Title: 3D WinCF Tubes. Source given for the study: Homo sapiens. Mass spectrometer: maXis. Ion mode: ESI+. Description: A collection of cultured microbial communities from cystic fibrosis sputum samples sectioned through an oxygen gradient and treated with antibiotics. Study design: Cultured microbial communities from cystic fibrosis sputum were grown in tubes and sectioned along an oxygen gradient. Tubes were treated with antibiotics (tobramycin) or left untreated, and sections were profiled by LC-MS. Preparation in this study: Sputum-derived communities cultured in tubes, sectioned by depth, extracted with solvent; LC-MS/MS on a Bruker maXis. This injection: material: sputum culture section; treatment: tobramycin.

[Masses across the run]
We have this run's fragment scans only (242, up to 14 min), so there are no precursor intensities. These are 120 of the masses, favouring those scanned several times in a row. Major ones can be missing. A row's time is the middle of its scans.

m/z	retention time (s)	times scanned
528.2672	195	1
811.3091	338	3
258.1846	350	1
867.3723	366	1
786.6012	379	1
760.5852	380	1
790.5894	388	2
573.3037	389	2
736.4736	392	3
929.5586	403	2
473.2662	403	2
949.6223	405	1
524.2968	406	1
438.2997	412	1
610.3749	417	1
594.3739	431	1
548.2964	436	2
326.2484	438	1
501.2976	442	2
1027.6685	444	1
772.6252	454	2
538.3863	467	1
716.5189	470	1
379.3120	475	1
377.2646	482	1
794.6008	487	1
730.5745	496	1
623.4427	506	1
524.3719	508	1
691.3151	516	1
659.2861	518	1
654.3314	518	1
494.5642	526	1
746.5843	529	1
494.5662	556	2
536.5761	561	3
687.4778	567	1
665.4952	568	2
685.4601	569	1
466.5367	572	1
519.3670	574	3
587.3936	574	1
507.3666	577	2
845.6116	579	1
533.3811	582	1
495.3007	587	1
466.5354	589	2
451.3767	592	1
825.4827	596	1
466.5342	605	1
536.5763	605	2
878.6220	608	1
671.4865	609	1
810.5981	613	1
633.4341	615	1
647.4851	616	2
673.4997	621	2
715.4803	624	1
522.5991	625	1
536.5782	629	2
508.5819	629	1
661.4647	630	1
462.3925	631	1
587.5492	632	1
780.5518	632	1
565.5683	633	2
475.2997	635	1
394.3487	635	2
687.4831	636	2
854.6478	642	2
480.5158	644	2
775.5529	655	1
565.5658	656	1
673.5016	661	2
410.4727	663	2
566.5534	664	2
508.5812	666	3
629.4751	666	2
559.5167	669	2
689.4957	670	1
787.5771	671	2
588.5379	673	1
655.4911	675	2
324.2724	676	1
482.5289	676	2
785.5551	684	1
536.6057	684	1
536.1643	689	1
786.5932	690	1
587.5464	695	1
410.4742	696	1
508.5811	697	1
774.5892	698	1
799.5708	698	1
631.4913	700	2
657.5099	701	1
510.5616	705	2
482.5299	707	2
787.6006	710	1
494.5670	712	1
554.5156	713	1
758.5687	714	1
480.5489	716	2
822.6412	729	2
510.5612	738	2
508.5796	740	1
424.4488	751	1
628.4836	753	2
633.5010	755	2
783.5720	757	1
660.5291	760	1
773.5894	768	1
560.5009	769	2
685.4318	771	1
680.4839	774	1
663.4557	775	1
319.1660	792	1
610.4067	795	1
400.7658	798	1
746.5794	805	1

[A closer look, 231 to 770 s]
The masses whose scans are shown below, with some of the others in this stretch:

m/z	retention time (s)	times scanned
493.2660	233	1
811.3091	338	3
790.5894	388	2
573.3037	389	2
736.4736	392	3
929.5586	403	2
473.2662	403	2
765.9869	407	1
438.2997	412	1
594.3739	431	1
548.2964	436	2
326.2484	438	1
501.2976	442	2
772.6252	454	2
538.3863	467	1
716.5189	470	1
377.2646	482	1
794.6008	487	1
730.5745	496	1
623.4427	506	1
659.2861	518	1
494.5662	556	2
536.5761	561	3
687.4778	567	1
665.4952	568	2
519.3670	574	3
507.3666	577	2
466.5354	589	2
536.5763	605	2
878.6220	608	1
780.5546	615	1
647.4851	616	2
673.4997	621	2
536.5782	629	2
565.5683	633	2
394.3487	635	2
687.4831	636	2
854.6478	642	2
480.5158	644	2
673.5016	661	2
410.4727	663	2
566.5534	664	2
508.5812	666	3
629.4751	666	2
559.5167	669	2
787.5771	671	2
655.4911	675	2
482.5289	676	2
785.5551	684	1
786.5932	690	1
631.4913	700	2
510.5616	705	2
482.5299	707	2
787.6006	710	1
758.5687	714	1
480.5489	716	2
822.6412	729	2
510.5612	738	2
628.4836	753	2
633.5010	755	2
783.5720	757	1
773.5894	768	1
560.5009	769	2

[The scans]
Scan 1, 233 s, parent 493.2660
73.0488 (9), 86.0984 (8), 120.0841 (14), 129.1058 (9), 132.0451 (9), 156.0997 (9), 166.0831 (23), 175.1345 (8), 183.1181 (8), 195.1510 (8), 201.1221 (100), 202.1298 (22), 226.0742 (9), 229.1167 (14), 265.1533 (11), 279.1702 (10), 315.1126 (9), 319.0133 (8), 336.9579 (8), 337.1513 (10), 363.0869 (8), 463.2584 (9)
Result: Ion C24H37N4O7+, likely [M+H]+ of C24H36N4O7; structure open. Confidence 0.78.
Possible structures for C24H36N4O7 [M+H]+ (probability): CC(C)C(NC(=O)C(N)CCC(=O)O)C(=O)NC(C(=O)NC(Cc1ccccc1)C(=O)O)C(C)C (in silico) (0.11); Asp-Leu-Phe-Val, CC(C)CC(NC(=O)C(N)CC(=O)O)C(=O)NC(Cc1ccccc1)C(=O)NC(C(=O)O)C(C)C (0.04); none of these (0.85)
Peak formulas, by exact mass: 132.0451: C8H6NO+; 201.1221: C9H17N2O3+; 229.1167: C10H17N2O4+; 265.1533: C14H21N2O3+; 279.1702: C15H23N2O3+; 337.1513: C15H21N4O5+ (loss of C9H16O2)

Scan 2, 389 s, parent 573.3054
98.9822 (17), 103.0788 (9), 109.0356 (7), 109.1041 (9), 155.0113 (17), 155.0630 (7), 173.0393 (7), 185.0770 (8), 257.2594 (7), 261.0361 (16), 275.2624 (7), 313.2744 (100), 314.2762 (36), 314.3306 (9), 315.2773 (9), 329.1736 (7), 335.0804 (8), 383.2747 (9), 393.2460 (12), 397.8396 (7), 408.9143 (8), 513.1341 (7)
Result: A weak lead: LPI 16:0, C25H49O12P, [M+H]+. Confidence 0.62.
Peak formulas, by exact mass: 261.0361: C6H14O9P+; 313.2744: C19H37O3+; 329.1736: C13H30O7P+; 383.2747: C22H39O5+; 393.2460: C19H37O8+ (loss of C6H13O4P)

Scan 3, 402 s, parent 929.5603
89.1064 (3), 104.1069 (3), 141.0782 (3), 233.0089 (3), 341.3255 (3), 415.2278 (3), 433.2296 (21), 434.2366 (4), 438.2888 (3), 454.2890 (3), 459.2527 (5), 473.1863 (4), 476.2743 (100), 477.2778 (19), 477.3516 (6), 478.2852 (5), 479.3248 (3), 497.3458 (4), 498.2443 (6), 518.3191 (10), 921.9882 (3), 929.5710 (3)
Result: Ion formula probably C42H88N2NaO14P2+. Confidence 0.60.

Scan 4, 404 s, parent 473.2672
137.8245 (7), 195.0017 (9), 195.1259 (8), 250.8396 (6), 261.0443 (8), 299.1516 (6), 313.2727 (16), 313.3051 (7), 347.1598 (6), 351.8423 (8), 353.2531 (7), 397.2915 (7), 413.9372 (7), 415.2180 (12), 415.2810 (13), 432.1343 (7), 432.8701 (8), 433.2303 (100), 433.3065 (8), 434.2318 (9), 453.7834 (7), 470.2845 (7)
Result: Ion formula probably C22H43NaO7P+. This ion alone may not settle the call. Confidence 0.61.
Peak formulas, by exact mass: 195.0017: C3H9NaO6P+; 313.2727: C19H37O3+ (loss of C3H6NaO4P); 415.2180: C19H37NaO6P+ (loss of C3H6O)

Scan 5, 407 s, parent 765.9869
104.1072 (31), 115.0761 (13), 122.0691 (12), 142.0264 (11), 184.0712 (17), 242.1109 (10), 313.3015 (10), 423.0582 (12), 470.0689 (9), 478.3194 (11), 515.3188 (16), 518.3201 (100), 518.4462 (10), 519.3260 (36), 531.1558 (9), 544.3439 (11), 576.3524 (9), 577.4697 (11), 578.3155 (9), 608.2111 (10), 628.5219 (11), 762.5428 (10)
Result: By mass alone: 115.0761 C6H11O2+, 104.1072 C5H14NO+.

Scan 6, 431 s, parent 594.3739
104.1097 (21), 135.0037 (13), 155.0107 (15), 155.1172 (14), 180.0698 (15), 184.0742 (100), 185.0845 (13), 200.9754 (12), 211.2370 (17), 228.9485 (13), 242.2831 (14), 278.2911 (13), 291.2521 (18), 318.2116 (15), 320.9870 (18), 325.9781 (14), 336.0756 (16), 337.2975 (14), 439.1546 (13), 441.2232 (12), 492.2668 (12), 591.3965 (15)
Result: The ion is C29H57NO9P+. A better scan would help confirm this.

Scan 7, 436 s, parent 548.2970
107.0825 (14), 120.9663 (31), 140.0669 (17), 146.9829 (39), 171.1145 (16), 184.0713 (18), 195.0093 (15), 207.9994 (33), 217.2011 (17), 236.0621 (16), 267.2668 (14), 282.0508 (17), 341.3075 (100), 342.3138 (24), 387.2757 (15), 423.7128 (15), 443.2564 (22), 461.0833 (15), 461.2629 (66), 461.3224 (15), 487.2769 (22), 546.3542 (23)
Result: Ion formula probably C24H48NNaO9P+. Confidence 0.57.
Peak formulas, by exact mass: 140.0669: C5H11NNaO2+; 146.9829: C4H4O4P+; 267.2668: C18H35O+; 487.2769: C23H45NaO7P+ (loss of CH3NO2)

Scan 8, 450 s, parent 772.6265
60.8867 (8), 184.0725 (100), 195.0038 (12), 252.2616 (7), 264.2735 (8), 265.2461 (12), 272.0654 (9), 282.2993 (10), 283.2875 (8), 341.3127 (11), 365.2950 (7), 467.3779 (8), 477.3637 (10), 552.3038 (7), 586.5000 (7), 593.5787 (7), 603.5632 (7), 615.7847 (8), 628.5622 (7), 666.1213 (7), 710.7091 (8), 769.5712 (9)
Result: A weak lead: PC O-36:2, C44H86NO7P, [M+H]+. A better scan would help confirm this. Confidence 0.69.
Peak formulas, by exact mass: 195.0038: C5H8O6P+; 272.0654: C11H15NO5P+; 628.5622: C41H74NO3+

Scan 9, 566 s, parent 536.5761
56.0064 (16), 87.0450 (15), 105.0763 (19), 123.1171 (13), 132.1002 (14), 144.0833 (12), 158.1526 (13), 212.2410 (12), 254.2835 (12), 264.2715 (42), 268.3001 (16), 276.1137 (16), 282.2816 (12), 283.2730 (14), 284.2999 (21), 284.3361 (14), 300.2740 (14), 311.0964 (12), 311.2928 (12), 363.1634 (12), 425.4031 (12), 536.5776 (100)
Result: By mass alone: 123.1171 C9H15+, 87.0450 C4H7O2+.

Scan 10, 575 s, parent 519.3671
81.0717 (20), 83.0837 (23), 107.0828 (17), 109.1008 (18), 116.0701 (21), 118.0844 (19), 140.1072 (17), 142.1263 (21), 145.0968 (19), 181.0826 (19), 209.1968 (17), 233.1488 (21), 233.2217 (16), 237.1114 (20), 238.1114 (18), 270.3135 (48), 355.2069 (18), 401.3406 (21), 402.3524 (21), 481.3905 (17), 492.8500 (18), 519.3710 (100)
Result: By mass alone: 116.0701 C5H10NO2+, 109.1008 C8H13+.

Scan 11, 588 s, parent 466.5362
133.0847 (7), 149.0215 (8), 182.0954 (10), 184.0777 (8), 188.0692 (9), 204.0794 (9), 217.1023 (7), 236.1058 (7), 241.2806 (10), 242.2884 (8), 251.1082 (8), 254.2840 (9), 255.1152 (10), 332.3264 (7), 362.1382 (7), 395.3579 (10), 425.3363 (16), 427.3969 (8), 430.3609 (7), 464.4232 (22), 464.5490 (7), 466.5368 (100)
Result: Ion formula probably C32H68N+. A better scan would help confirm this.

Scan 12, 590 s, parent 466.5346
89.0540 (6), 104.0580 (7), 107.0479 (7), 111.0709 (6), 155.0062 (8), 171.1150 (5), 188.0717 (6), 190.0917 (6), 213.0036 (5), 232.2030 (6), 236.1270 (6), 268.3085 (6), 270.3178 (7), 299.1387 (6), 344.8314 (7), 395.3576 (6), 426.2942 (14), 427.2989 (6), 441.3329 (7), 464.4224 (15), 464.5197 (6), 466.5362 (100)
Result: Ion formula probably C32H68N+.

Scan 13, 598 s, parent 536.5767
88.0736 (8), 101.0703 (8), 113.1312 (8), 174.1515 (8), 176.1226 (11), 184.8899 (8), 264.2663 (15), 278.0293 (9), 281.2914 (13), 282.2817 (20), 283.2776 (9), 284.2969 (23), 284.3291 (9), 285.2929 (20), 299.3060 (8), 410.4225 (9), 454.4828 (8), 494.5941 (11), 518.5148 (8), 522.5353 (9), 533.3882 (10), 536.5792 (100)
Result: Ion formula probably C36H74NO+. A better scan would help confirm this.

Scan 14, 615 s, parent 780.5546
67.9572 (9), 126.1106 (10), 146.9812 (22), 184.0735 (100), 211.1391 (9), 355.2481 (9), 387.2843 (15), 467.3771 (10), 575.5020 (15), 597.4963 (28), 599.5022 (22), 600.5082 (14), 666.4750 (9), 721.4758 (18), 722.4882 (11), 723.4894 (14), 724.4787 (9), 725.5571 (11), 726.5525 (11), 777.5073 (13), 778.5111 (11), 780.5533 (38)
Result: Probably PC 36:5, C44H78NO8P, as [M+H]+. Confidence 0.86.
Peak formulas, by exact mass: 355.2481: C20H35O5+; 575.5020: C37H67O4+; 599.5022: C39H67O4+ (loss of C5H12NO4P); 721.4758: C41H70O8P+ (loss of C3H9N); 723.4894: C41H72O8P+ (loss of C3H7N); 780.5533: precursor

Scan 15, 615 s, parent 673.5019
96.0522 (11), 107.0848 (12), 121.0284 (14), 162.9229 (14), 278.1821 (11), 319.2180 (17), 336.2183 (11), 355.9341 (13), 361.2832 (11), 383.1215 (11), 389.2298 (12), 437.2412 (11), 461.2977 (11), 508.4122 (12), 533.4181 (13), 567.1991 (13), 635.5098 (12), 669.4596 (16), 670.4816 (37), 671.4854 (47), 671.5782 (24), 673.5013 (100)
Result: Ion formula probably C39H70NaO7+. This ion alone may not settle the call.

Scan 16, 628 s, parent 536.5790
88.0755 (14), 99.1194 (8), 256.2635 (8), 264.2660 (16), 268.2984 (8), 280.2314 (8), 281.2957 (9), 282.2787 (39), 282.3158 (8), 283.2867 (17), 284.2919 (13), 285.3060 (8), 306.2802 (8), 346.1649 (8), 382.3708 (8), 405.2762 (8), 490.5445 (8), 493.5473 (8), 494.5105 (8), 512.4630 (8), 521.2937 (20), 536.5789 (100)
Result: Ion formula probably C36H74NO+. A better scan would help confirm this.

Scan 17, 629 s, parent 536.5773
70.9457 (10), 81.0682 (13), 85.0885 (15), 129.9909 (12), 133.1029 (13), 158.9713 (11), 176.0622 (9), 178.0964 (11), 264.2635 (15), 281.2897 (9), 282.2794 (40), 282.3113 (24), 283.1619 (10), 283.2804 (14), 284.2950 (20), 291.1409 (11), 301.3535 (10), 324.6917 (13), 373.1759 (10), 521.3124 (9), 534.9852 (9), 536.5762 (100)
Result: Ion formula probably C36H74NO+. A better scan would help confirm this.

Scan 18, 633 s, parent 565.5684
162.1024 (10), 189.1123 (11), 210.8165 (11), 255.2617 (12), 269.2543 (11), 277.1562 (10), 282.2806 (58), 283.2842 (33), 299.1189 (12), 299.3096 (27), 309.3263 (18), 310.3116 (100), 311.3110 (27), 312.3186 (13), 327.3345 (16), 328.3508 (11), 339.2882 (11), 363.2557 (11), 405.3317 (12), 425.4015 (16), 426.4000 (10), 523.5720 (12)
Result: [M+H]+ of C36H72N2O2; a weak lead is N-[2-(hexadecanoylamino)ethyl]octadecanamide, CCCCCCCCCCCCCCCCCC(=O)NCCNC(=O)CCCCCCCCCCCCCCC or something close to it. A better scan would help confirm this. Confidence 0.69.
Peak formulas, by exact mass: 282.2806: C18H36NO+; 309.3263: C20H41N2+; 310.3116: C20H40NO+; 327.3345: C20H43N2O+

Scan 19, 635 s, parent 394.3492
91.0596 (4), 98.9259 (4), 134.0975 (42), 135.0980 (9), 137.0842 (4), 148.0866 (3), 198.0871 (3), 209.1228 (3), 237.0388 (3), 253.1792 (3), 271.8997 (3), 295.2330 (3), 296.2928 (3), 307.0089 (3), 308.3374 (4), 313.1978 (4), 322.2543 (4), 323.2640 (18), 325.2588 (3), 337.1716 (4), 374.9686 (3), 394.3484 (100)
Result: The ion is C28H44N+. A better scan would help confirm this.

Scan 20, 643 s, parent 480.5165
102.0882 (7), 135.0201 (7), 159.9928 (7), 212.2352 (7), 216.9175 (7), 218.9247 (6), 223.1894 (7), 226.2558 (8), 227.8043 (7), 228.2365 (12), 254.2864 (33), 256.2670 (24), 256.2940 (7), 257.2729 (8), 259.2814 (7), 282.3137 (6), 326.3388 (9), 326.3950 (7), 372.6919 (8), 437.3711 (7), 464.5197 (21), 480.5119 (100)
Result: Ion formula probably C32H66NO+. A better scan would help confirm this.

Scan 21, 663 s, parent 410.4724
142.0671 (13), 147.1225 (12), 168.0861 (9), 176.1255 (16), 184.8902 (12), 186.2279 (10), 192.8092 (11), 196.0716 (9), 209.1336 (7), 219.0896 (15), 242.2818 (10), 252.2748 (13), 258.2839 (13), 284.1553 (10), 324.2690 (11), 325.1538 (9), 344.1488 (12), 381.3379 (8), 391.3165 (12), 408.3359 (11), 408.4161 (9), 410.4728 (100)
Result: Ion formula probably C28H60N+. A better scan would help confirm this. Some main peaks are unassigned, so the spectrum may be mixed.

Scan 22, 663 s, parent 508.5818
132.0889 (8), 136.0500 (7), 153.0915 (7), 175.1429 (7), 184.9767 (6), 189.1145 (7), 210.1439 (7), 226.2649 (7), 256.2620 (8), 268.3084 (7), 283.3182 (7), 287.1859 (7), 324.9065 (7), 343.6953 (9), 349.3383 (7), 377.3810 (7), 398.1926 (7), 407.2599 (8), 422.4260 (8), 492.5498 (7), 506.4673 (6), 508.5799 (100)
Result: Ion formula probably C35H74N+. A better scan would help confirm this.

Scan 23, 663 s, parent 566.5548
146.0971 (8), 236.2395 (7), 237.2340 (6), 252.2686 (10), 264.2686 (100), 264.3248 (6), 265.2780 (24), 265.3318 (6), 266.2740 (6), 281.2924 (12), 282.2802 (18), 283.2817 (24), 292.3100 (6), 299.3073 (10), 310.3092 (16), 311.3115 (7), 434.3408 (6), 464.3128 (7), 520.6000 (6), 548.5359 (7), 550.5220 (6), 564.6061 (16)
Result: A weak lead: Cer 36:1;O2, C36H71NO3, [M+H]+. Confidence 0.57.
Peak formulas, by exact mass: 146.0971: C10H12N+; 252.2686: C17H34N+; 264.2686: C18H34N+; 282.2802: C18H36NO+; 310.3092: C20H40NO+; 548.5359: C36H70NO2+ (loss of H2O); 550.5220: C35H68NO3+ (loss of CH4)

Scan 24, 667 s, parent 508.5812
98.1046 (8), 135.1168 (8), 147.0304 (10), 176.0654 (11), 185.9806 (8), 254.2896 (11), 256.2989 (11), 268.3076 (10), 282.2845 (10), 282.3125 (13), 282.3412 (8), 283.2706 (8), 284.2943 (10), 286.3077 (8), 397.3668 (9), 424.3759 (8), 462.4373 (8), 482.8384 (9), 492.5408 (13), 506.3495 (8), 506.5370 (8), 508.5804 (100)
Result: Ion formula probably C35H74N+.

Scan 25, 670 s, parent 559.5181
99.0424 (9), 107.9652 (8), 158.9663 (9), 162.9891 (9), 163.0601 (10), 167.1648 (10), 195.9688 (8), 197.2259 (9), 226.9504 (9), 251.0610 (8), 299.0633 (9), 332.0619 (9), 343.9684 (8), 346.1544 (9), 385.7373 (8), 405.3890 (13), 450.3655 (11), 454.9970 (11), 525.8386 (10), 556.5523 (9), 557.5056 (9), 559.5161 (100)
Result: Ion formula probably C34H68N2NaO2+. This ion alone may not settle the call.

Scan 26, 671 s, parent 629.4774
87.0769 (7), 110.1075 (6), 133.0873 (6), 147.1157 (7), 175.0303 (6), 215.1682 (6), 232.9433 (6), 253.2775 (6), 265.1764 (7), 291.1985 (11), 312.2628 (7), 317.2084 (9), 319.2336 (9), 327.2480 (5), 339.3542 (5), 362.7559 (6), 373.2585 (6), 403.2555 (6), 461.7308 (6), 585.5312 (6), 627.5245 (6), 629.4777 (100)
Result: Ion formula probably C37H66NaO6+. This ion alone may not settle the call.

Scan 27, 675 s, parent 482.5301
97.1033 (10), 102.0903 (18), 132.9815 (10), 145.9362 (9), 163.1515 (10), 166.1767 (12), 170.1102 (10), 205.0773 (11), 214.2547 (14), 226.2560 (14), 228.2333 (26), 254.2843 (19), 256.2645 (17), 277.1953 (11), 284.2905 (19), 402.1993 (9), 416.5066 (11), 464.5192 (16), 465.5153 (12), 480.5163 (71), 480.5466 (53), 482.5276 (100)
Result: The ion is C32H68NO+. A better scan would help confirm this.

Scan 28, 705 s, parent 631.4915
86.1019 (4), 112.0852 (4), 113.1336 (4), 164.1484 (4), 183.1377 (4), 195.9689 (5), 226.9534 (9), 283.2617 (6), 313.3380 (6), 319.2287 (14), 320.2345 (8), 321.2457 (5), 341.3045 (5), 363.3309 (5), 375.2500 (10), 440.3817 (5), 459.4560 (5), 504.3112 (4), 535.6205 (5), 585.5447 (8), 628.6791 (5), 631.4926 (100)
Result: Ion formula probably C39H67O6+. A better scan would help confirm this.

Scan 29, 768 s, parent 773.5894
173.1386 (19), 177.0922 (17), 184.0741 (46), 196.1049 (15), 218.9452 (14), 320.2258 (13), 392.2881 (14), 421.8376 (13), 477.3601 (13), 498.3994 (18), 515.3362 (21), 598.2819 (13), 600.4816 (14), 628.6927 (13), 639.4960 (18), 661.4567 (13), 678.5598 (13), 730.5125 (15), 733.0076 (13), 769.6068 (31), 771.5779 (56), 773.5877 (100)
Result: No annotation.

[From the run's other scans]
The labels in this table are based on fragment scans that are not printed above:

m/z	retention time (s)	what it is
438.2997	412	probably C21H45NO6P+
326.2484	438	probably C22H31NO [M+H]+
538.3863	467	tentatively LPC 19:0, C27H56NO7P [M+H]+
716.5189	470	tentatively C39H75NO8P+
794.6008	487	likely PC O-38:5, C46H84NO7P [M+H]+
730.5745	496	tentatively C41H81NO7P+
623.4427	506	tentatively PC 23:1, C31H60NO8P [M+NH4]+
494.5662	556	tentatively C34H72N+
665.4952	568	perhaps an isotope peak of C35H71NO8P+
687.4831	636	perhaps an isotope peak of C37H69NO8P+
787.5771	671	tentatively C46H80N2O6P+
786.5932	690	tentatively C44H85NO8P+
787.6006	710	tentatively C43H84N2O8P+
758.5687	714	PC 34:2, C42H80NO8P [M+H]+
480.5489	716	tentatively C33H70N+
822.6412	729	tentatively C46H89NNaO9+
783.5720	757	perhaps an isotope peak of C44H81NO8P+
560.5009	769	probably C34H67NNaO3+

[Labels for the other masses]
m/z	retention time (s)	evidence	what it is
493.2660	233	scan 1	probably C24H36N4O7 [M+H]+
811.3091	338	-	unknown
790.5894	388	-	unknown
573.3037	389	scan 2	tentatively LPI 16:0, C25H49O12P [M+H]+
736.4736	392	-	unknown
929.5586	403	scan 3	tentatively C42H88N2NaO14P2+
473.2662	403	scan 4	tentatively C22H43NaO7P+
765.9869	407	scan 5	unknown
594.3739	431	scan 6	probably C29H57NO9P+
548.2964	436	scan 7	tentatively C24H48NNaO9P+
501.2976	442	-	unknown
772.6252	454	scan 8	tentatively PC O-36:2, C44H86NO7P [M+H]+
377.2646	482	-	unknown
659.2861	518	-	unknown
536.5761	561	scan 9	unknown
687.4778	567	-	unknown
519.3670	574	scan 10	unknown
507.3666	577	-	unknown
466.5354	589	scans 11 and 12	tentatively C32H68N+
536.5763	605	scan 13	tentatively C36H74NO+
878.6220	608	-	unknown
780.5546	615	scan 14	likely PC 36:5, C44H78NO8P [M+H]+
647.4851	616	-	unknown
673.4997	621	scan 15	tentatively C39H70NaO7+
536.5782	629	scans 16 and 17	tentatively C36H74NO+
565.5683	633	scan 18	tentatively N-[2-(hexadecanoylamino)ethyl]octadecanamide or an isomer, C36H72N2O2 [M+H]+, usually a lab contaminant
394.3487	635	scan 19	probably C28H44N+
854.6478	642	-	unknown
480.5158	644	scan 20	tentatively C32H66NO+
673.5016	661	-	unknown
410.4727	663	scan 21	tentatively C28H60N+ (the spectrum may be mixed)
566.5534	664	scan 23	tentatively Cer 36:1;O2, C36H71NO3 [M+H]+
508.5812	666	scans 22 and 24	tentatively C35H74N+
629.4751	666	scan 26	tentatively C37H66NaO6+
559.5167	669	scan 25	tentatively C34H68N2NaO2+
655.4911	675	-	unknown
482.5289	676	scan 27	probably C32H68NO+
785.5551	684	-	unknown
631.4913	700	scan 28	tentatively C39H67O6+
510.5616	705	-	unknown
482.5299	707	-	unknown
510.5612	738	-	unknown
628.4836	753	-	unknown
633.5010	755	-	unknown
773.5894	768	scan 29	unknown